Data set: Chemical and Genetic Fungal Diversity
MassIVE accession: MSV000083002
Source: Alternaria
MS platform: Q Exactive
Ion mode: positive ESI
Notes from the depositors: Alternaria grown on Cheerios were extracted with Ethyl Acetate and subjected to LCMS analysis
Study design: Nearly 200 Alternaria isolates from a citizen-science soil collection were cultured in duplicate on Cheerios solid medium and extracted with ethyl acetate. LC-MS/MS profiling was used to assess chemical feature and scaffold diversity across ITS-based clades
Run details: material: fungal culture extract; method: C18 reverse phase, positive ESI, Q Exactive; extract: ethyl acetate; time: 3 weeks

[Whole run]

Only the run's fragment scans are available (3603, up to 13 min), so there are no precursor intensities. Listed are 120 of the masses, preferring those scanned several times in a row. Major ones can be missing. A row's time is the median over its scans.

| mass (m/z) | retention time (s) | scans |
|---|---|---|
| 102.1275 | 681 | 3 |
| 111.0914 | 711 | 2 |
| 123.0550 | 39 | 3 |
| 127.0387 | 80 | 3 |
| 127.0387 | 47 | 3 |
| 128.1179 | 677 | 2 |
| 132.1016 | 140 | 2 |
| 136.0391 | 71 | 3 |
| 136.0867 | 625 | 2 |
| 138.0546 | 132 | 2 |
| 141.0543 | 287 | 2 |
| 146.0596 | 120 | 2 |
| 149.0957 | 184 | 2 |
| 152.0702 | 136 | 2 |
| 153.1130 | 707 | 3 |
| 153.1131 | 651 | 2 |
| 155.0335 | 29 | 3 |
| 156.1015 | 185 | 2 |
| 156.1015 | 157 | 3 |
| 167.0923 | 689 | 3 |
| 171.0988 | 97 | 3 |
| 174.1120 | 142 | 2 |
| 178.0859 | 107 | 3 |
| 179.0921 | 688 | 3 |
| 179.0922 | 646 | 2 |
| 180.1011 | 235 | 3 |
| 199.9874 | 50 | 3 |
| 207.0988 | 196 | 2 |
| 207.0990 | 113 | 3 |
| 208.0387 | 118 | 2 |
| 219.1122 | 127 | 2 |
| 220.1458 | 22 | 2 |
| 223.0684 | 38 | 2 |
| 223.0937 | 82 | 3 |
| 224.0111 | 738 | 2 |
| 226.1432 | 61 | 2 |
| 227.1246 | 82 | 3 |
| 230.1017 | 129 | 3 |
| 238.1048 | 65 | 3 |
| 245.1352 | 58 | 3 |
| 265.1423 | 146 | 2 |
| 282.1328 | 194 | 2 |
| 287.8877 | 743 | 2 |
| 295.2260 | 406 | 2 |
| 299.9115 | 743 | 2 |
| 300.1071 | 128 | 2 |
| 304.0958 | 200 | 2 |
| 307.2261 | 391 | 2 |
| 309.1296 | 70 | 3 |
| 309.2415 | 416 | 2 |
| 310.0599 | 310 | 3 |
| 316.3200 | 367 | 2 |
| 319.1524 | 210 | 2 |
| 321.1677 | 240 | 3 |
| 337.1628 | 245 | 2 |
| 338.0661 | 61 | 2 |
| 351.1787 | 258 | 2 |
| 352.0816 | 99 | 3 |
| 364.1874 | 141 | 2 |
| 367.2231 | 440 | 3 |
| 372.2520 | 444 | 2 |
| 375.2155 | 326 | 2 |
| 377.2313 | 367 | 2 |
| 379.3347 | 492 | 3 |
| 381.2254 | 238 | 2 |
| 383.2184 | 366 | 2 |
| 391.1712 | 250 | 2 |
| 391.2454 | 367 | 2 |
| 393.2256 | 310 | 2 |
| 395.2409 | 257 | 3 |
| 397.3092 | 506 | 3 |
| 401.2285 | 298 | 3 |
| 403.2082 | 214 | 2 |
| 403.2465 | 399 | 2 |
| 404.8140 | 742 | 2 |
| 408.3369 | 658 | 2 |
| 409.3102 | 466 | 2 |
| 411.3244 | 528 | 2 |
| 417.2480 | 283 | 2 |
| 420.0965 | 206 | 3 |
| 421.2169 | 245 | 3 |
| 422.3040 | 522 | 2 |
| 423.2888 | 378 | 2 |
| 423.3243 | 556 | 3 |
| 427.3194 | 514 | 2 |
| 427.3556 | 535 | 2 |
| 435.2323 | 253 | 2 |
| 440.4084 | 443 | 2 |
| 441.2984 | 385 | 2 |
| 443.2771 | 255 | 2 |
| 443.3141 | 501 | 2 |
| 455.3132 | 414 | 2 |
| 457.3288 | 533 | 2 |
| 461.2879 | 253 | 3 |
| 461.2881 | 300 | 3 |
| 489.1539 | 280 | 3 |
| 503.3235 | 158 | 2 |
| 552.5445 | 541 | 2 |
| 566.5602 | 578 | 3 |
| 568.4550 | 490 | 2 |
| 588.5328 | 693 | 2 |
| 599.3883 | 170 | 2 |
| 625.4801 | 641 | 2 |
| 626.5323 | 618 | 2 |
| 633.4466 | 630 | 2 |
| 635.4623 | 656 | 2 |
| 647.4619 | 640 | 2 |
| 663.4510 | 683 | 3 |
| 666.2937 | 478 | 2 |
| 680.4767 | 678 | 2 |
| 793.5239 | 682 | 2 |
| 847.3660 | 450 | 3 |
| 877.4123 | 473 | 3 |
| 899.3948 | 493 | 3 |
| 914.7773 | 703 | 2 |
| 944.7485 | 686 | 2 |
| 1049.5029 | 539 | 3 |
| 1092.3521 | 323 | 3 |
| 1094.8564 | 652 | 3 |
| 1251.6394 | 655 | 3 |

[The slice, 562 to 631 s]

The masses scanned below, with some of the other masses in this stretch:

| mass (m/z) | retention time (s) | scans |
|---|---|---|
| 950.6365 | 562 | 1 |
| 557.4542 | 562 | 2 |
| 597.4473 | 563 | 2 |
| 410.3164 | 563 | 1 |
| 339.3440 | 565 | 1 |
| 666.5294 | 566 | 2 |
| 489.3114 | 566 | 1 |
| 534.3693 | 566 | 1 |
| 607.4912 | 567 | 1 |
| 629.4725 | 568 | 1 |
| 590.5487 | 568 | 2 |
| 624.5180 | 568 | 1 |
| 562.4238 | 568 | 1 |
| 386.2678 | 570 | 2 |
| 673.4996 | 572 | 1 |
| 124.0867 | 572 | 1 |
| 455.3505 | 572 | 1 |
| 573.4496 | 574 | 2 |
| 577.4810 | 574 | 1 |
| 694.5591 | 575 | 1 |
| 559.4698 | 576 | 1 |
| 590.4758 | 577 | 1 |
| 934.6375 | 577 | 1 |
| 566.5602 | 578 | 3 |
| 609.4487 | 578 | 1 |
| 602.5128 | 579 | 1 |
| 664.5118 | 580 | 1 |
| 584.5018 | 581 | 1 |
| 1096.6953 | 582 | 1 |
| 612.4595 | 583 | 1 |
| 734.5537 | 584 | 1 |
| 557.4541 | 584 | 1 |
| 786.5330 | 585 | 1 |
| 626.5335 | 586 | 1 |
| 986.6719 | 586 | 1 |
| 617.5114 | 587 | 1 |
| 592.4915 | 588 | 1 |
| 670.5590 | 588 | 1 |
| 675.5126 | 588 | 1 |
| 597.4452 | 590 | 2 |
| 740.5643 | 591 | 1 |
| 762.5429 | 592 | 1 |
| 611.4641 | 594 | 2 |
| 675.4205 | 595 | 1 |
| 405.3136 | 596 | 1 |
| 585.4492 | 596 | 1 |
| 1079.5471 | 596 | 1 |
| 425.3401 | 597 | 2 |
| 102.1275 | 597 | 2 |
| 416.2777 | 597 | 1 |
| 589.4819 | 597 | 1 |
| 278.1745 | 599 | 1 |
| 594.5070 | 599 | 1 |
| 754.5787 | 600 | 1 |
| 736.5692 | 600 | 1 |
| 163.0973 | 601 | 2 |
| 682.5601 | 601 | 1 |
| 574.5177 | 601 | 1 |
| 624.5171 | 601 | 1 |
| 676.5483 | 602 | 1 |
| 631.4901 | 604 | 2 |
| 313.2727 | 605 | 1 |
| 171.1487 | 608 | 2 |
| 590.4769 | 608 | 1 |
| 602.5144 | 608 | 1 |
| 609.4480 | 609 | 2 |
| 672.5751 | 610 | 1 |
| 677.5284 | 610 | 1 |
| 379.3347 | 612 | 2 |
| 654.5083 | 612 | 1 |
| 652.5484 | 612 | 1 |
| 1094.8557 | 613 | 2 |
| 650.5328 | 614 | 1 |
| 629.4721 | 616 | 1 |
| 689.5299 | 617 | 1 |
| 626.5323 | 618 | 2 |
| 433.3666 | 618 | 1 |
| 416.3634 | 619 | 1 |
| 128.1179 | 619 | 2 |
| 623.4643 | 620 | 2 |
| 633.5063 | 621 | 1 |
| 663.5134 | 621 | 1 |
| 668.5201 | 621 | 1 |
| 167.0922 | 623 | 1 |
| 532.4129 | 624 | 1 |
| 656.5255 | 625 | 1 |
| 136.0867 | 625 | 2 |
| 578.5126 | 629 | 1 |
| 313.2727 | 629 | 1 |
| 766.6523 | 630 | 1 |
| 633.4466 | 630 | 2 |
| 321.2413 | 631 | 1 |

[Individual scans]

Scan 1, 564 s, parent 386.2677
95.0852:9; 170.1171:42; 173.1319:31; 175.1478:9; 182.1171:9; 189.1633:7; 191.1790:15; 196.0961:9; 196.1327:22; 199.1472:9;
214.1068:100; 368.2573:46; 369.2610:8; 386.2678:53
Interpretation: C24H36NO3+; most likely C24H35NO3 as [M+H]+. No structure assigned. (p = 0.92).
Peaks: 95.0852: C7H11+; 170.1171: C9H16NO2+; 173.1319: C13H17+; 175.1478: C13H19+; 182.1171: C10H16NO2+; 189.1633: C14H21+; 191.1790: C14H23+; 196.0961: C10H14NO3+; 196.1327: C11H18NO2+; 199.1472: C15H19+; 368.2573: C24H34NO2+; 386.2678: C24H36NO3+ precursor

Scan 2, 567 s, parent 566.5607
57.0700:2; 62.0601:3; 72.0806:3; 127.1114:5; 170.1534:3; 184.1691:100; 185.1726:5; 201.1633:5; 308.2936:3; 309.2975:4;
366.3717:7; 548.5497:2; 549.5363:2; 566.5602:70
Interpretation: C35H72N3O2+; most likely C35H71N3O2 as [M+H]+. No structure assigned. (p = 0.87).
Possible structures for C35H71N3O2 [M+H]+ (probability): CCCCCCCCCCCCCCCCCCCC(=O)NCCCCNCCCNC(=O)CCCCCCC (in silico): 0.14; not listed: 0.86
Peaks: 127.1114: C8H15O+; 184.1691: C11H22NO+; 201.1633: C15H21+; 366.3717: C24H48NO+; 566.5602: C35H72N3O2+ precursor

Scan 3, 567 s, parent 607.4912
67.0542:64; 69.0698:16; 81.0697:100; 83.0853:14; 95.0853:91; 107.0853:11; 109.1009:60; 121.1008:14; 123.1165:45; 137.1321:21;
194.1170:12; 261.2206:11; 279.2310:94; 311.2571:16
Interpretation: Tentative composition C37H67O6+.
Peaks: 67.0542: C5H7+; 69.0698: C5H9+; 81.0697: C6H9+; 83.0853: C6H11+; 95.0853: C7H11+; 107.0853: C8H11+; 109.1009: C8H13+; 123.1165: C9H15+; 137.1321: C10H17+; 261.2206: C18H29O+; 279.2310: C18H31O2+; 311.2571: C19H35O3+

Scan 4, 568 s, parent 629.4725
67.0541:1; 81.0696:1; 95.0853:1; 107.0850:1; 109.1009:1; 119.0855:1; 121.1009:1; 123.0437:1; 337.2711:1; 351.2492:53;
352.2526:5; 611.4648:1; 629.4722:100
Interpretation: Tentative composition C37H66NaO6+. (p = 0.66).
Peaks: 351.2492: C19H36NaO4+; 629.4722: C37H66NaO6+ precursor

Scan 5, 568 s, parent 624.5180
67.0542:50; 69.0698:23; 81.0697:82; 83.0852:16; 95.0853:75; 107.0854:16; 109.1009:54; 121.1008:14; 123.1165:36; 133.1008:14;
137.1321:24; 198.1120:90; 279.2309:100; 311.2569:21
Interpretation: Tentative composition C37H70NO6+. This ion alone may not settle the call. (p = 0.54).
Peaks: 67.0542: C5H7+; 69.0698: C5H9+; 81.0697: C6H9+; 83.0852: C6H11+; 95.0853: C7H11+; 107.0854: C8H11+; 109.1009: C8H13+; 123.1165: C9H15+; 133.1008: C10H13+; 137.1321: C10H17+; 198.1120: C10H16NO3+; 279.2309: C18H31O2+; 311.2569: C19H35O3+

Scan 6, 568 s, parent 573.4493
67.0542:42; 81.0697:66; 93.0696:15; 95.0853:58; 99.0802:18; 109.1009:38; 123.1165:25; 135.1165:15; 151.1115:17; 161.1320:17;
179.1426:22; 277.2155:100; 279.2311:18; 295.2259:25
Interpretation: Tentative composition C36H61O5+. (p = 0.55).
Peaks: 67.0542: C5H7+; 81.0697: C6H9+; 93.0696: C7H9+; 95.0853: C7H11+; 99.0802: C6H11O+; 109.1009: C8H13+; 123.1165: C9H15+; 135.1165: C10H15+; 151.1115: C10H15O+; 161.1320: C12H17+; 179.1426: C12H19O+; 277.2155: C18H29O2+; 279.2311: C18H31O2+; 295.2259: C18H31O3+

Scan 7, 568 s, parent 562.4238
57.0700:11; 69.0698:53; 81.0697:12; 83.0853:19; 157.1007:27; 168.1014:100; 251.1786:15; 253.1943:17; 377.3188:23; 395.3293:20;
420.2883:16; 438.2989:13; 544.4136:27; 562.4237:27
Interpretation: Formula only (level 4): ion C37H56NO3+; adduct uncertain.
Peaks: 57.0700: C4H9+; 69.0698: C5H9+; 81.0697: C6H9+; 83.0853: C6H11+; 157.1007: C12H13+; 168.1014: C9H14NO2+; 251.1786: C19H23+; 253.1943: C19H25+; 377.3188: C28H41+; 395.3293: C28H43O+; 420.2883: C28H38NO2+; 438.2989: C28H40NO3+; 544.4136: C37H54NO2+; 562.4237: C37H56NO3+ precursor

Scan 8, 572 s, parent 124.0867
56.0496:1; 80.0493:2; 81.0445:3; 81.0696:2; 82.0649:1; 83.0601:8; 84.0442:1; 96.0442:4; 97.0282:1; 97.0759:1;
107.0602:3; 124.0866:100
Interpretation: Composition C6H10N3+; not identified further. (p = 1.00).
Peaks: 56.0496: C3H6N+; 80.0493: C5H6N+; 81.0445: C4H5N2+; 82.0649: C5H8N+; 83.0601: C4H7N2+; 97.0759: C5H9N2+; 107.0602: C6H7N2+; 124.0866: C6H10N3+ precursor

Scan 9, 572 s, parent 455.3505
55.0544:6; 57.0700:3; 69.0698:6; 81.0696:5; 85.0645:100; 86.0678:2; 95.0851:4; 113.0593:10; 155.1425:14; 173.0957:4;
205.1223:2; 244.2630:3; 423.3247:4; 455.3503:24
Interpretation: Composition C30H47O3+; not identified further. (p = 0.99).
Peaks: 55.0544: C4H7+; 69.0698: C5H9+; 81.0696: C6H9+; 85.0645: C5H9O+; 113.0593: C6H9O2+; 155.1425: C10H19O+; 455.3503: C30H47O3+ precursor

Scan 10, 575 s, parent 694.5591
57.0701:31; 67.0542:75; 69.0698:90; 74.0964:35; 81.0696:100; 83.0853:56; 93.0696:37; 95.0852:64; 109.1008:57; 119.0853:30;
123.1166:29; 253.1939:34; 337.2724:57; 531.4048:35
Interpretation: Ion C41H76NO7+; neutral C41H75NO7, RDBE 5; structure open.
Peaks: 57.0701: C4H9+; 67.0542: C5H7+; 69.0698: C5H9+; 74.0964: C4H12N+; 81.0696: C6H9+; 83.0853: C6H11+; 93.0696: C7H9+; 95.0852: C7H11+; 109.1008: C8H13+; 119.0853: C9H11+; 123.1166: C9H15+; 253.1939: C19H25+; 337.2724: C21H37O3+

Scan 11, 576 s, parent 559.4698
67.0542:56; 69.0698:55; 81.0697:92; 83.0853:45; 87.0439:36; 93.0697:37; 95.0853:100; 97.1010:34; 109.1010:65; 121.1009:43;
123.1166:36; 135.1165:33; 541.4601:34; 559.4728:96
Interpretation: Tentative composition C36H63O4+. (p = 0.82).
Peaks: 67.0542: C5H7+; 69.0698: C5H9+; 81.0697: C6H9+; 83.0853: C6H11+; 87.0439: C4H7O2+; 93.0697: C7H9+; 95.0853: C7H11+; 97.1010: C7H13+; 109.1010: C8H13+; 123.1166: C9H15+; 135.1165: C10H15+; 541.4601: C36H61O3+; 559.4728: C36H63O4+ precursor

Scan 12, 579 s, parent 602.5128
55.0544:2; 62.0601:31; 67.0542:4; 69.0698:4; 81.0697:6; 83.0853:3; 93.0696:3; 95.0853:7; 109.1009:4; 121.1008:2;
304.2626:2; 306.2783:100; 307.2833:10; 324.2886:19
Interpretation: Tentative composition C38H68NO4+. (p = 0.85).
Peaks: 62.0601: C2H8NO+; 67.0542: C5H7+; 81.0697: C6H9+; 95.0853: C7H11+; 306.2783: C20H36NO+; 324.2886: C20H38NO2+

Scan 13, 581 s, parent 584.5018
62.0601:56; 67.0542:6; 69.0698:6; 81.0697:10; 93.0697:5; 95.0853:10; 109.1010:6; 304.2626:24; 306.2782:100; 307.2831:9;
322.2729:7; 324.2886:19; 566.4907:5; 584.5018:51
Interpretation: C38H66NO3+; most likely C38H65NO3 as [M+H]+. No structure assigned. (p = 0.71).
Possible structures for C38H65NO3 [M+H]+ (probability): CCC=CCC=CCC=CCCCCCCCC(=O)OCCNC(=O)CCCCCCCC=CCC=CCCCCC (in silico): 0.10; CCC=CCC=CCC=CCCCCCCCC(=O)N(CCO)C(=O)CCCCCCCC=CCC=CCCCCC (in silico): 0.05; not listed: 0.85
Peaks: 62.0601: C2H8NO+; 67.0542: C5H7+; 69.0698: C5H9+; 81.0697: C6H9+; 93.0697: C7H9+; 95.0853: C7H11+; 109.1010: C8H13+; 304.2626: C20H34NO+; 306.2782: C20H36NO+; 322.2729: C20H36NO2+; 324.2886: C20H38NO2+; 566.4907: C38H64NO2+; 584.5018: C38H66NO3+ precursor

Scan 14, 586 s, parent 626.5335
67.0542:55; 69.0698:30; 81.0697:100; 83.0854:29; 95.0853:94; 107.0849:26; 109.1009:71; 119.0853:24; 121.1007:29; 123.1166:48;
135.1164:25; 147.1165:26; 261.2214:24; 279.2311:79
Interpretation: C37H72NO6+; most likely C37H68O6 as [M+NH4]+. No structure assigned. (p = 0.98).
Peaks: 67.0542: C5H7+; 69.0698: C5H9+; 81.0697: C6H9+; 83.0854: C6H11+; 95.0853: C7H11+; 107.0849: C8H11+; 109.1009: C8H13+; 119.0853: C9H11+; 123.1166: C9H15+; 135.1164: C10H15+; 147.1165: C11H15+; 261.2214: C18H29O+; 279.2311: C18H31O2+

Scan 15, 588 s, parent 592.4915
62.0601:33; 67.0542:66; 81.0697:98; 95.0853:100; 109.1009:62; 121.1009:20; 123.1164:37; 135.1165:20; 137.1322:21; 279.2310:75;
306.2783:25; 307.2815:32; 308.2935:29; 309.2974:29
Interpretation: Composition C36H66NO5+; not identified further. (p = 0.96).
Peaks: 67.0542: C5H7+; 81.0697: C6H9+; 95.0853: C7H11+; 109.1009: C8H13+; 123.1164: C9H15+; 135.1165: C10H15+; 137.1322: C10H17+; 279.2310: C18H31O2+; 306.2783: C20H36NO+; 308.2935: C20H38NO+

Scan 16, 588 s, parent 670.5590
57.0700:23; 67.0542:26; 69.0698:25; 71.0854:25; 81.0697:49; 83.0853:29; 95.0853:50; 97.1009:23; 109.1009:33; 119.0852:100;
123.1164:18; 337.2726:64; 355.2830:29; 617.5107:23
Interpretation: Composition C39H76NO7+; not identified further. (p = 0.99).
Peaks: 57.0700: C4H9+; 67.0542: C5H7+; 69.0698: C5H9+; 71.0854: C5H11+; 81.0697: C6H9+; 83.0853: C6H11+; 95.0853: C7H11+; 97.1009: C7H13+; 109.1009: C8H13+; 119.0852: C9H11+; 123.1164: C9H15+; 337.2726: C21H37O3+; 355.2830: C21H39O4+; 617.5107: C39H69O5+

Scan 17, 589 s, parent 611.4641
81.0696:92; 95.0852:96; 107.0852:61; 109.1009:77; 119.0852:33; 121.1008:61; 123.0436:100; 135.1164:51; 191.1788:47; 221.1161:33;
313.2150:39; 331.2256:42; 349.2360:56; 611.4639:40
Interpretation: Tentative composition C39H63O5+. This ion alone may not settle the call. (p = 0.82).
Peaks: 81.0696: C6H9+; 95.0852: C7H11+; 107.0852: C8H11+; 109.1009: C8H13+; 119.0852: C9H11+; 123.0436: C7H7O2+; 135.1164: C10H15+; 191.1788: C14H23+; 221.1161: C13H17O3+; 313.2150: C21H29O2+; 331.2256: C21H31O3+; 349.2360: C21H33O4+; 611.4639: C39H63O5+ precursor

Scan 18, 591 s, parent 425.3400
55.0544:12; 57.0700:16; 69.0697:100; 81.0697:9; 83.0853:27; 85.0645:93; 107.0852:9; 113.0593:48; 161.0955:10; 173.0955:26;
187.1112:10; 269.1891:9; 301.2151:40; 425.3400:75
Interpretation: C29H45O2+; most likely C29H44O2 as [M+H]+. No structure assigned. (p = 0.81).
Peaks: 55.0544: C4H7+; 57.0700: C4H9+; 69.0697: C5H9+; 81.0697: C6H9+; 83.0853: C6H11+; 85.0645: C5H9O+; 107.0852: C8H11+; 113.0593: C6H9O2+; 161.0955: C11H13O+; 173.0955: C12H13O+; 187.1112: C13H15O+; 269.1891: C19H25O+; 301.2151: C20H29O2+; 425.3400: C29H45O2+ precursor

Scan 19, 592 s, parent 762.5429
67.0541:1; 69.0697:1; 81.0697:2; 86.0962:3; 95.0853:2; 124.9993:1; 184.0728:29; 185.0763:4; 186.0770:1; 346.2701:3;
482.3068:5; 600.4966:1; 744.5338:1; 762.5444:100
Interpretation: ether phosphatidylcholine; PC O-36:7; C44H76NO7P; [M+H]+.
Peaks: 67.0541: C5H7+; 81.0697: C6H9+; 86.0962: C5H12N+; 95.0853: C7H11+; 184.0728: C5H15NO4P+; 600.4966: C38H66NO4+; 762.5444: C44H77NO7P+ precursor

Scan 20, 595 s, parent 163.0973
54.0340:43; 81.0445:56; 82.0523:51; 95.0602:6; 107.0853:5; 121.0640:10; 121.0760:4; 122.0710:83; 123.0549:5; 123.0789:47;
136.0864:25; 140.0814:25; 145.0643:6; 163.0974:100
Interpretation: Composition C8H11N4+; not identified further. (p = 1.00).
Peaks: 54.0340: C3H4N+; 81.0445: C4H5N2+; 95.0602: C5H7N2+; 121.0640: C6H7N3+•; 121.0760: C7H9N2+; 122.0710: C6H8N3+; 123.0789: C6H9N3+•; 136.0864: C7H10N3+; 163.0974: C8H11N4+ precursor

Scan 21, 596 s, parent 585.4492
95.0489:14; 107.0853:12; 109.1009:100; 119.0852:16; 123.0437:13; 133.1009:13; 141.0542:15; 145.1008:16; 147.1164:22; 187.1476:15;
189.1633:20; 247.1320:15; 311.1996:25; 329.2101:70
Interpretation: Tentative composition C37H61O5+. (p = 0.81).
Peaks: 95.0489: C6H7O+; 107.0853: C8H11+; 109.1009: C8H13+; 119.0852: C9H11+; 123.0437: C7H7O2+; 133.1009: C10H13+; 141.0542: C7H9O3+; 145.1008: C11H13+; 147.1164: C11H15+; 187.1476: C14H19+; 189.1633: C14H21+; 247.1320: C15H19O3+; 311.1996: C21H27O2+; 329.2101: C21H29O3+

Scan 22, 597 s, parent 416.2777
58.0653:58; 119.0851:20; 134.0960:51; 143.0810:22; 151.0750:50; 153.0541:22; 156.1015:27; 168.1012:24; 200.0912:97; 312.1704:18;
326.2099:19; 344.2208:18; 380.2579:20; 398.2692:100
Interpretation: C25H38NO4+; most likely C25H37NO4 as [M+H]+. No structure assigned. (p = 0.95).
Possible structures for C25H37NO4 [M+H]+ (probability): CC1CC(C)C2C(C=CC(C3(C)OC3C)C2C(=O)C2=C(O)C(C(C)C)N(C)C2=O)C1: 0.27; not listed: 0.73
Peaks: 58.0653: C3H8N+; 119.0851: C9H11+; 134.0960: C9H12N+; 151.0750: C9H11O2+; 153.0541: C8H9O3+; 156.1015: C8H14NO2+; 168.1012: C9H14NO2+; 200.0912: C9H14NO4+; 312.1704: C20H24O3+•; 326.2099: C21H28NO2+; 344.2208: C21H30NO3+; 380.2579: C25H34NO2+; 398.2692: C25H36NO3+

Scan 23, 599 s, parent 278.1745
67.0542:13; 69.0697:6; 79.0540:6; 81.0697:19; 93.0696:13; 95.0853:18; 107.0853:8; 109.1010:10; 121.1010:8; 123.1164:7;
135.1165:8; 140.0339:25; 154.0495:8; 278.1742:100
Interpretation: C16H24NO3+; most likely C16H23NO3 as [M+H]+. No structure assigned. (p = 0.98).
Possible structures for C16H23NO3 [M+H]+ (probability): Cordypyridone B, C=CC1(C)CC(C)CC(C)C1c1c(O)ccn(O)c1=O: 0.18; CC1CC(C)C2c3c(ccn(O)c3=O)OC(C)C2(C)C1: 0.08; Asperpyridone A, COn1ccc2c(c1=O)C1C(C)CC(C)CC1C(C)O2: 0.04; Hypocrellutin A, CC1CC(C)C2c3c(ccn(O)c3=O)OC(C)(C1)C2C: 0.04; Methyl pyridoxatin, C=CC1CC(C)CC(C)C1c1c(O)ccn(OC)c1=O: 0.03; not listed: 0.63
Peaks: 67.0542: C5H7+; 69.0697: C5H9+; 79.0540: C6H7+; 81.0697: C6H9+; 93.0696: C7H9+; 95.0853: C7H11+; 107.0853: C8H11+; 109.1010: C8H13+; 123.1164: C9H15+; 135.1165: C10H15+; 140.0339: C6H6NO3+; 154.0495: C7H8NO3+; 278.1742: C16H24NO3+ precursor

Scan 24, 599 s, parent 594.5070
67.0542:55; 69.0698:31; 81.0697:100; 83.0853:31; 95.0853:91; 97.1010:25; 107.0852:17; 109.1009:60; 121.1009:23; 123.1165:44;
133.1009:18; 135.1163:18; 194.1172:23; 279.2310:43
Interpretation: Tentative composition C36H68NO5+. (p = 0.88).
Peaks: 67.0542: C5H7+; 69.0698: C5H9+; 81.0697: C6H9+; 83.0853: C6H11+; 95.0853: C7H11+; 97.1010: C7H13+; 107.0852: C8H11+; 109.1009: C8H13+; 123.1165: C9H15+; 133.1009: C10H13+; 135.1163: C10H15+; 194.1172: C11H16NO2+; 279.2310: C18H31O2+

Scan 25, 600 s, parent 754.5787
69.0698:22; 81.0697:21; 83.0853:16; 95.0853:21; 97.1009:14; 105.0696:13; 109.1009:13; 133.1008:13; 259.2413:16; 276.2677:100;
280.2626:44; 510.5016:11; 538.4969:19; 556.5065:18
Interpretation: C43H80NO9+; most likely C43H79NO9 as [M+H]+. No structure assigned. (p = 0.91).
Peaks: 69.0698: C5H9+; 81.0697: C6H9+; 83.0853: C6H11+; 95.0853: C7H11+; 97.1009: C7H13+; 105.0696: C8H9+; 109.1009: C8H13+; 133.1008: C10H13+; 259.2413: C19H31+; 276.2677: C19H34N+; 280.2626: C18H34NO+; 510.5016: C36H64N+; 556.5065: C37H66NO2+

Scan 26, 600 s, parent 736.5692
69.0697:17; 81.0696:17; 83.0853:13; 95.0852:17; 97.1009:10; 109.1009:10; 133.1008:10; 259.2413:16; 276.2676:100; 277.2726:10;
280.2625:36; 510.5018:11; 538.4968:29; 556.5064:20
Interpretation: Elutes with scan 25, and the two masses fit one molecule, C43H79NO9, as [M+H]+ there and [M+H-H2O]+ here. The ion is then C43H78NO8+.
Peaks: 69.0697: C5H9+; 81.0696: C6H9+; 83.0853: C6H11+; 95.0852: C7H11+; 97.1009: C7H13+; 109.1009: C8H13+; 133.1008: C10H13+; 259.2413: C19H31+; 276.2676: C19H34N+; 280.2625: C18H34NO+; 510.5018: C36H64N+; 538.4968: C37H64NO+; 556.5064: C37H66NO2+

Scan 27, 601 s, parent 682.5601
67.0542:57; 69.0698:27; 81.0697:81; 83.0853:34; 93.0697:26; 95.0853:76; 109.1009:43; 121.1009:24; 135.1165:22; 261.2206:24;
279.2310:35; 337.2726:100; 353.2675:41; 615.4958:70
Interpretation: C40H76NO7+; most likely C40H72O7 as [M+NH4]+. No structure assigned. (p = 0.98).
Peaks: 67.0542: C5H7+; 69.0698: C5H9+; 81.0697: C6H9+; 83.0853: C6H11+; 93.0697: C7H9+; 95.0853: C7H11+; 109.1009: C8H13+; 135.1165: C10H15+; 261.2206: C18H29O+; 279.2310: C18H31O2+; 337.2726: C21H37O3+; 353.2675: C21H37O4+; 615.4958: C39H67O5+

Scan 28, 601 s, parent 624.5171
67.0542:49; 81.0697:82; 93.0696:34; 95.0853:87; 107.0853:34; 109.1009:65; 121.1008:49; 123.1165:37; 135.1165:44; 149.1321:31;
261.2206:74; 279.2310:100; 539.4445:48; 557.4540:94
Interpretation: C37H70NO6+; most likely C37H66O6 as [M+NH4]+. No structure assigned. (p = 0.92).
Peaks: 67.0542: C5H7+; 81.0697: C6H9+; 93.0696: C7H9+; 95.0853: C7H11+; 107.0853: C8H11+; 109.1009: C8H13+; 123.1165: C9H15+; 135.1165: C10H15+; 149.1321: C11H17+; 261.2206: C18H29O+; 279.2310: C18H31O2+; 539.4445: C36H59O3+; 557.4540: C36H61O4+

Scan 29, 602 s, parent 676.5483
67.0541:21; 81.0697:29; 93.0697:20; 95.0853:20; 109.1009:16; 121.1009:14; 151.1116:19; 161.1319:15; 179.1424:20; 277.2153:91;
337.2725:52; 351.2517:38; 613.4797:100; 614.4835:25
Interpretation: Level 4: C41H74NO6+.
Peaks: 67.0541: C5H7+; 81.0697: C6H9+; 93.0697: C7H9+; 95.0853: C7H11+; 109.1009: C8H13+; 151.1116: C10H15O+; 161.1319: C12H17+; 179.1424: C12H19O+; 277.2153: C18H29O2+; 337.2725: C21H37O3+; 351.2517: C21H35O4+; 613.4797: C39H65O5+

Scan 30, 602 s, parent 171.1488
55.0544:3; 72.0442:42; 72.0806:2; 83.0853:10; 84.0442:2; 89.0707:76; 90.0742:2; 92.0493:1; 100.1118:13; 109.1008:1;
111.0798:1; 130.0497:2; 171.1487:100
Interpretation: C9H19N2O+; most likely C9H18N2O as [M+H]+. No structure assigned. (p = 0.89).
Possible structures for C9H18N2O [M+H]+ (probability): 3-Cyclohexyl-1,1-dimethylurea, CN(C)C(=O)NC1CCCCC1: 0.28; not listed: 0.72
Peaks: 72.0442: C3H6NO+; 83.0853: C6H11+; 89.0707: C3H9N2O+; 100.1118: C6H14N+; 171.1487: C9H19N2O+ precursor

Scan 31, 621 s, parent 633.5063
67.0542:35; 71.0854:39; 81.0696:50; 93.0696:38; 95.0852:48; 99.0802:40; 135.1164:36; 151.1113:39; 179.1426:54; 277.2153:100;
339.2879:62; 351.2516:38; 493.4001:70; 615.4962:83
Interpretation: Tentative composition C39H69O6+.
Peaks: 67.0542: C5H7+; 71.0854: C5H11+; 81.0696: C6H9+; 93.0696: C7H9+; 95.0852: C7H11+; 99.0802: C6H11O+; 135.1164: C10H15+; 151.1113: C10H15O+; 179.1426: C12H19O+; 277.2153: C18H29O2+; 339.2879: C21H39O3+; 351.2516: C21H35O4+; 615.4962: C39H67O5+

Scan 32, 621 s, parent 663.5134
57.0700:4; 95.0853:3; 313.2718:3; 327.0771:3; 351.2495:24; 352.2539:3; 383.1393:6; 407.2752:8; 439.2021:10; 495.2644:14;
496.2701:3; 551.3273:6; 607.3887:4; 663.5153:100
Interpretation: Tentative composition C38H72NaO7+. This ion alone may not settle the call.

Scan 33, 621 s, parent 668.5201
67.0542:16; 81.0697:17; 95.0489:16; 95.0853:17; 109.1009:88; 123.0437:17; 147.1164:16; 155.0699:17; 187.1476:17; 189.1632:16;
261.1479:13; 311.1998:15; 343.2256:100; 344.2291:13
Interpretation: Tentative composition C42H70NO5+. (p = 0.59).
Peaks: 67.0542: C5H7+; 81.0697: C6H9+; 95.0489: C6H7O+; 95.0853: C7H11+; 109.1009: C8H13+; 123.0437: C7H7O2+; 147.1164: C11H15+; 155.0699: C8H11O3+; 187.1476: C14H19+; 189.1632: C14H21+; 261.1479: C16H21O3+; 311.1998: C21H27O2+; 343.2256: C22H31O3+

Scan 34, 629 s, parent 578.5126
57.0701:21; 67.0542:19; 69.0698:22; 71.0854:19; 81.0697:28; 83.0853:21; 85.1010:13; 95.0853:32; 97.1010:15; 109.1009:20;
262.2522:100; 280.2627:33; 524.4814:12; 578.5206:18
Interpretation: Composition C36H68NO4+; not identified further. (p = 1.00).
Peaks: 57.0701: C4H9+; 67.0542: C5H7+; 69.0698: C5H9+; 71.0854: C5H11+; 81.0697: C6H9+; 83.0853: C6H11+; 85.1010: C6H13+; 95.0853: C7H11+; 97.1010: C7H13+; 109.1009: C8H13+; 262.2522: C18H32N+; 280.2627: C18H34NO+; 524.4814: C36H62NO+

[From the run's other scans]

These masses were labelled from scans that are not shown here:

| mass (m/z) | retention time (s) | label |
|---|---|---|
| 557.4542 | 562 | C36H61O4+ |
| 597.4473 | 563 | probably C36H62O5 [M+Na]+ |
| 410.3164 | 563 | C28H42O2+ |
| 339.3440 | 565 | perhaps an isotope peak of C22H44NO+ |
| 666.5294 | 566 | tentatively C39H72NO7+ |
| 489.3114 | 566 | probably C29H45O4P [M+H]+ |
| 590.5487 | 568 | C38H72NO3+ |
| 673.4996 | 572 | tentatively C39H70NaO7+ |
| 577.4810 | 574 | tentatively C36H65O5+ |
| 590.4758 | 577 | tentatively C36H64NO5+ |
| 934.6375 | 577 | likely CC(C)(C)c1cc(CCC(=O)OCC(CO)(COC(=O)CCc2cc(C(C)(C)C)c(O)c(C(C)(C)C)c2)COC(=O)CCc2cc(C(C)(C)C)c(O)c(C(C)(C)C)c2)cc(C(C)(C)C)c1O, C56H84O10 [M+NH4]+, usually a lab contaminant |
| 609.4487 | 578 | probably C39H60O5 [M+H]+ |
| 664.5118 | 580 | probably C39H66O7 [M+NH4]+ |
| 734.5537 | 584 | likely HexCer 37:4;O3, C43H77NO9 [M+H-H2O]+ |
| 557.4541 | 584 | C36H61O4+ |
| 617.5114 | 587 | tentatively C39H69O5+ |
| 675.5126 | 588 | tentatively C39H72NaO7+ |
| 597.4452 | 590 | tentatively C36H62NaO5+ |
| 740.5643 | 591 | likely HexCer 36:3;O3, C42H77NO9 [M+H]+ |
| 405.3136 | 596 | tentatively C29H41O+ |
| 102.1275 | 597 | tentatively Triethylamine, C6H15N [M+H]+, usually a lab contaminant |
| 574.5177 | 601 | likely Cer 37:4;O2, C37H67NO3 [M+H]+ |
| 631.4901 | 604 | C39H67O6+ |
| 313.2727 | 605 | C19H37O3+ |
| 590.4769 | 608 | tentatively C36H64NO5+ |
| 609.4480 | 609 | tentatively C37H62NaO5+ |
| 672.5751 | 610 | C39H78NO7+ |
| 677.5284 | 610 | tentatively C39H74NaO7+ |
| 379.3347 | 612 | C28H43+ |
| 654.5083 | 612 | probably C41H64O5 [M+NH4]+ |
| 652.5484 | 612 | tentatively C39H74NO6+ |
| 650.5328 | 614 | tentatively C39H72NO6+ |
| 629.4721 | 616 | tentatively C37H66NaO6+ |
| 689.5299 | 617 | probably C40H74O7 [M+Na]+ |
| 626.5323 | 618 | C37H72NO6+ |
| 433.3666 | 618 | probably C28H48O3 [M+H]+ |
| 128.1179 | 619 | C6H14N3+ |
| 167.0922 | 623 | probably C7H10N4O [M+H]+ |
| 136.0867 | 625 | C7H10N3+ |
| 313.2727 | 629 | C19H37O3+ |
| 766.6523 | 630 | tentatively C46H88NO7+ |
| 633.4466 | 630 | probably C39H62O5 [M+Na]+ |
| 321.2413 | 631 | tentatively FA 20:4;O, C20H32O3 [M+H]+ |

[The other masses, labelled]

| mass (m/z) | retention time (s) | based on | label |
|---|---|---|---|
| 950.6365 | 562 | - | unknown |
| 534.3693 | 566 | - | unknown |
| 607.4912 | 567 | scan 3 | tentatively C37H67O6+ |
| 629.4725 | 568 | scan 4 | tentatively C37H66NaO6+ |
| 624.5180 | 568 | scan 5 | tentatively C37H70NO6+ |
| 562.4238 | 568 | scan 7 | C37H56NO3+ |
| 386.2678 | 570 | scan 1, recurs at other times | probably C24H35NO3 [M+H]+ (perhaps background, or a peak's tail) |
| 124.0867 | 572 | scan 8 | C6H10N3+ |
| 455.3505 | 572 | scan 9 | C30H47O3+ |
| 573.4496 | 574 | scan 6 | tentatively C36H61O5+ |
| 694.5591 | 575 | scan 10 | C41H76NO7+ |
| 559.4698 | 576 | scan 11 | tentatively C36H63O4+ |
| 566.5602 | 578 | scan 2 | probably C35H71N3O2 [M+H]+ |
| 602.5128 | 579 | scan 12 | tentatively C38H68NO4+ |
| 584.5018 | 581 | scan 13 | probably C38H65NO3 [M+H]+ |
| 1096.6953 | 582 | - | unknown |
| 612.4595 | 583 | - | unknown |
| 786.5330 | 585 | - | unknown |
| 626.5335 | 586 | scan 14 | probably C37H68O6 [M+NH4]+ |
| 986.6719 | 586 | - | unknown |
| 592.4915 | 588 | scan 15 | C36H66NO5+ |
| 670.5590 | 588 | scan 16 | C39H76NO7+ |
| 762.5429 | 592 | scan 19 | PC O-36:7, C44H76NO7P [M+H]+ |
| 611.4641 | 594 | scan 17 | tentatively C39H63O5+ |
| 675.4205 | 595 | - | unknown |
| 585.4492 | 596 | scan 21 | tentatively C37H61O5+ |
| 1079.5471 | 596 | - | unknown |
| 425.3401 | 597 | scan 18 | probably C29H44O2 [M+H]+ |
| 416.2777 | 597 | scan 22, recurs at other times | probably C25H37NO4 [M+H]+ (perhaps background, or a peak's tail) |
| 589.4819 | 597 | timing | probably [M+H-H2O]+ of the molecule that gives 624.5171 (C37H66O6) |
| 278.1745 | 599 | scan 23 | probably C16H23NO3 [M+H]+ |
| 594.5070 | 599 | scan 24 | tentatively C36H68NO5+ |
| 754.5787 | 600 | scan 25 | probably C43H79NO9 [M+H]+ |
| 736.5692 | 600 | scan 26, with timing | probably [M+H-H2O]+ of the molecule that gives 754.5787 (C43H79NO9) |
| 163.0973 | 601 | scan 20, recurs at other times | C8H11N4+ (perhaps background, or a peak's tail) |
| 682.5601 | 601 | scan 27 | probably C40H72O7 [M+NH4]+ |
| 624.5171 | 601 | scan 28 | probably C37H66O6 [M+NH4]+ |
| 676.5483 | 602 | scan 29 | C41H74NO6+ |
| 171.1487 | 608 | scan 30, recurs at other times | probably C9H18N2O [M+H]+ (perhaps background, or a peak's tail) |
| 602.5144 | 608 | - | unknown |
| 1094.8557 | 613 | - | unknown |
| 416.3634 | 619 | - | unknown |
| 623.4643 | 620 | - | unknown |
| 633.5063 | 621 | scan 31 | tentatively C39H69O6+ |
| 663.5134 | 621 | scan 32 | tentatively C38H72NaO7+ |
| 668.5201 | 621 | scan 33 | tentatively C42H70NO5+ |
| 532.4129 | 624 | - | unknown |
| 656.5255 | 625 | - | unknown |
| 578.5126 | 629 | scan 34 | C36H68NO4+ |

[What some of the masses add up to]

- At 600 s, 2 masses probably come from one molecule, C43H79NO9: 754.5787 [M+H]+ and 736.5692 [M+H-H2O]+.
- At 601 s, 2 masses probably come from one molecule, C37H66O6: 624.5171 [M+NH4]+ and 589.4819 [M+H-H2O]+.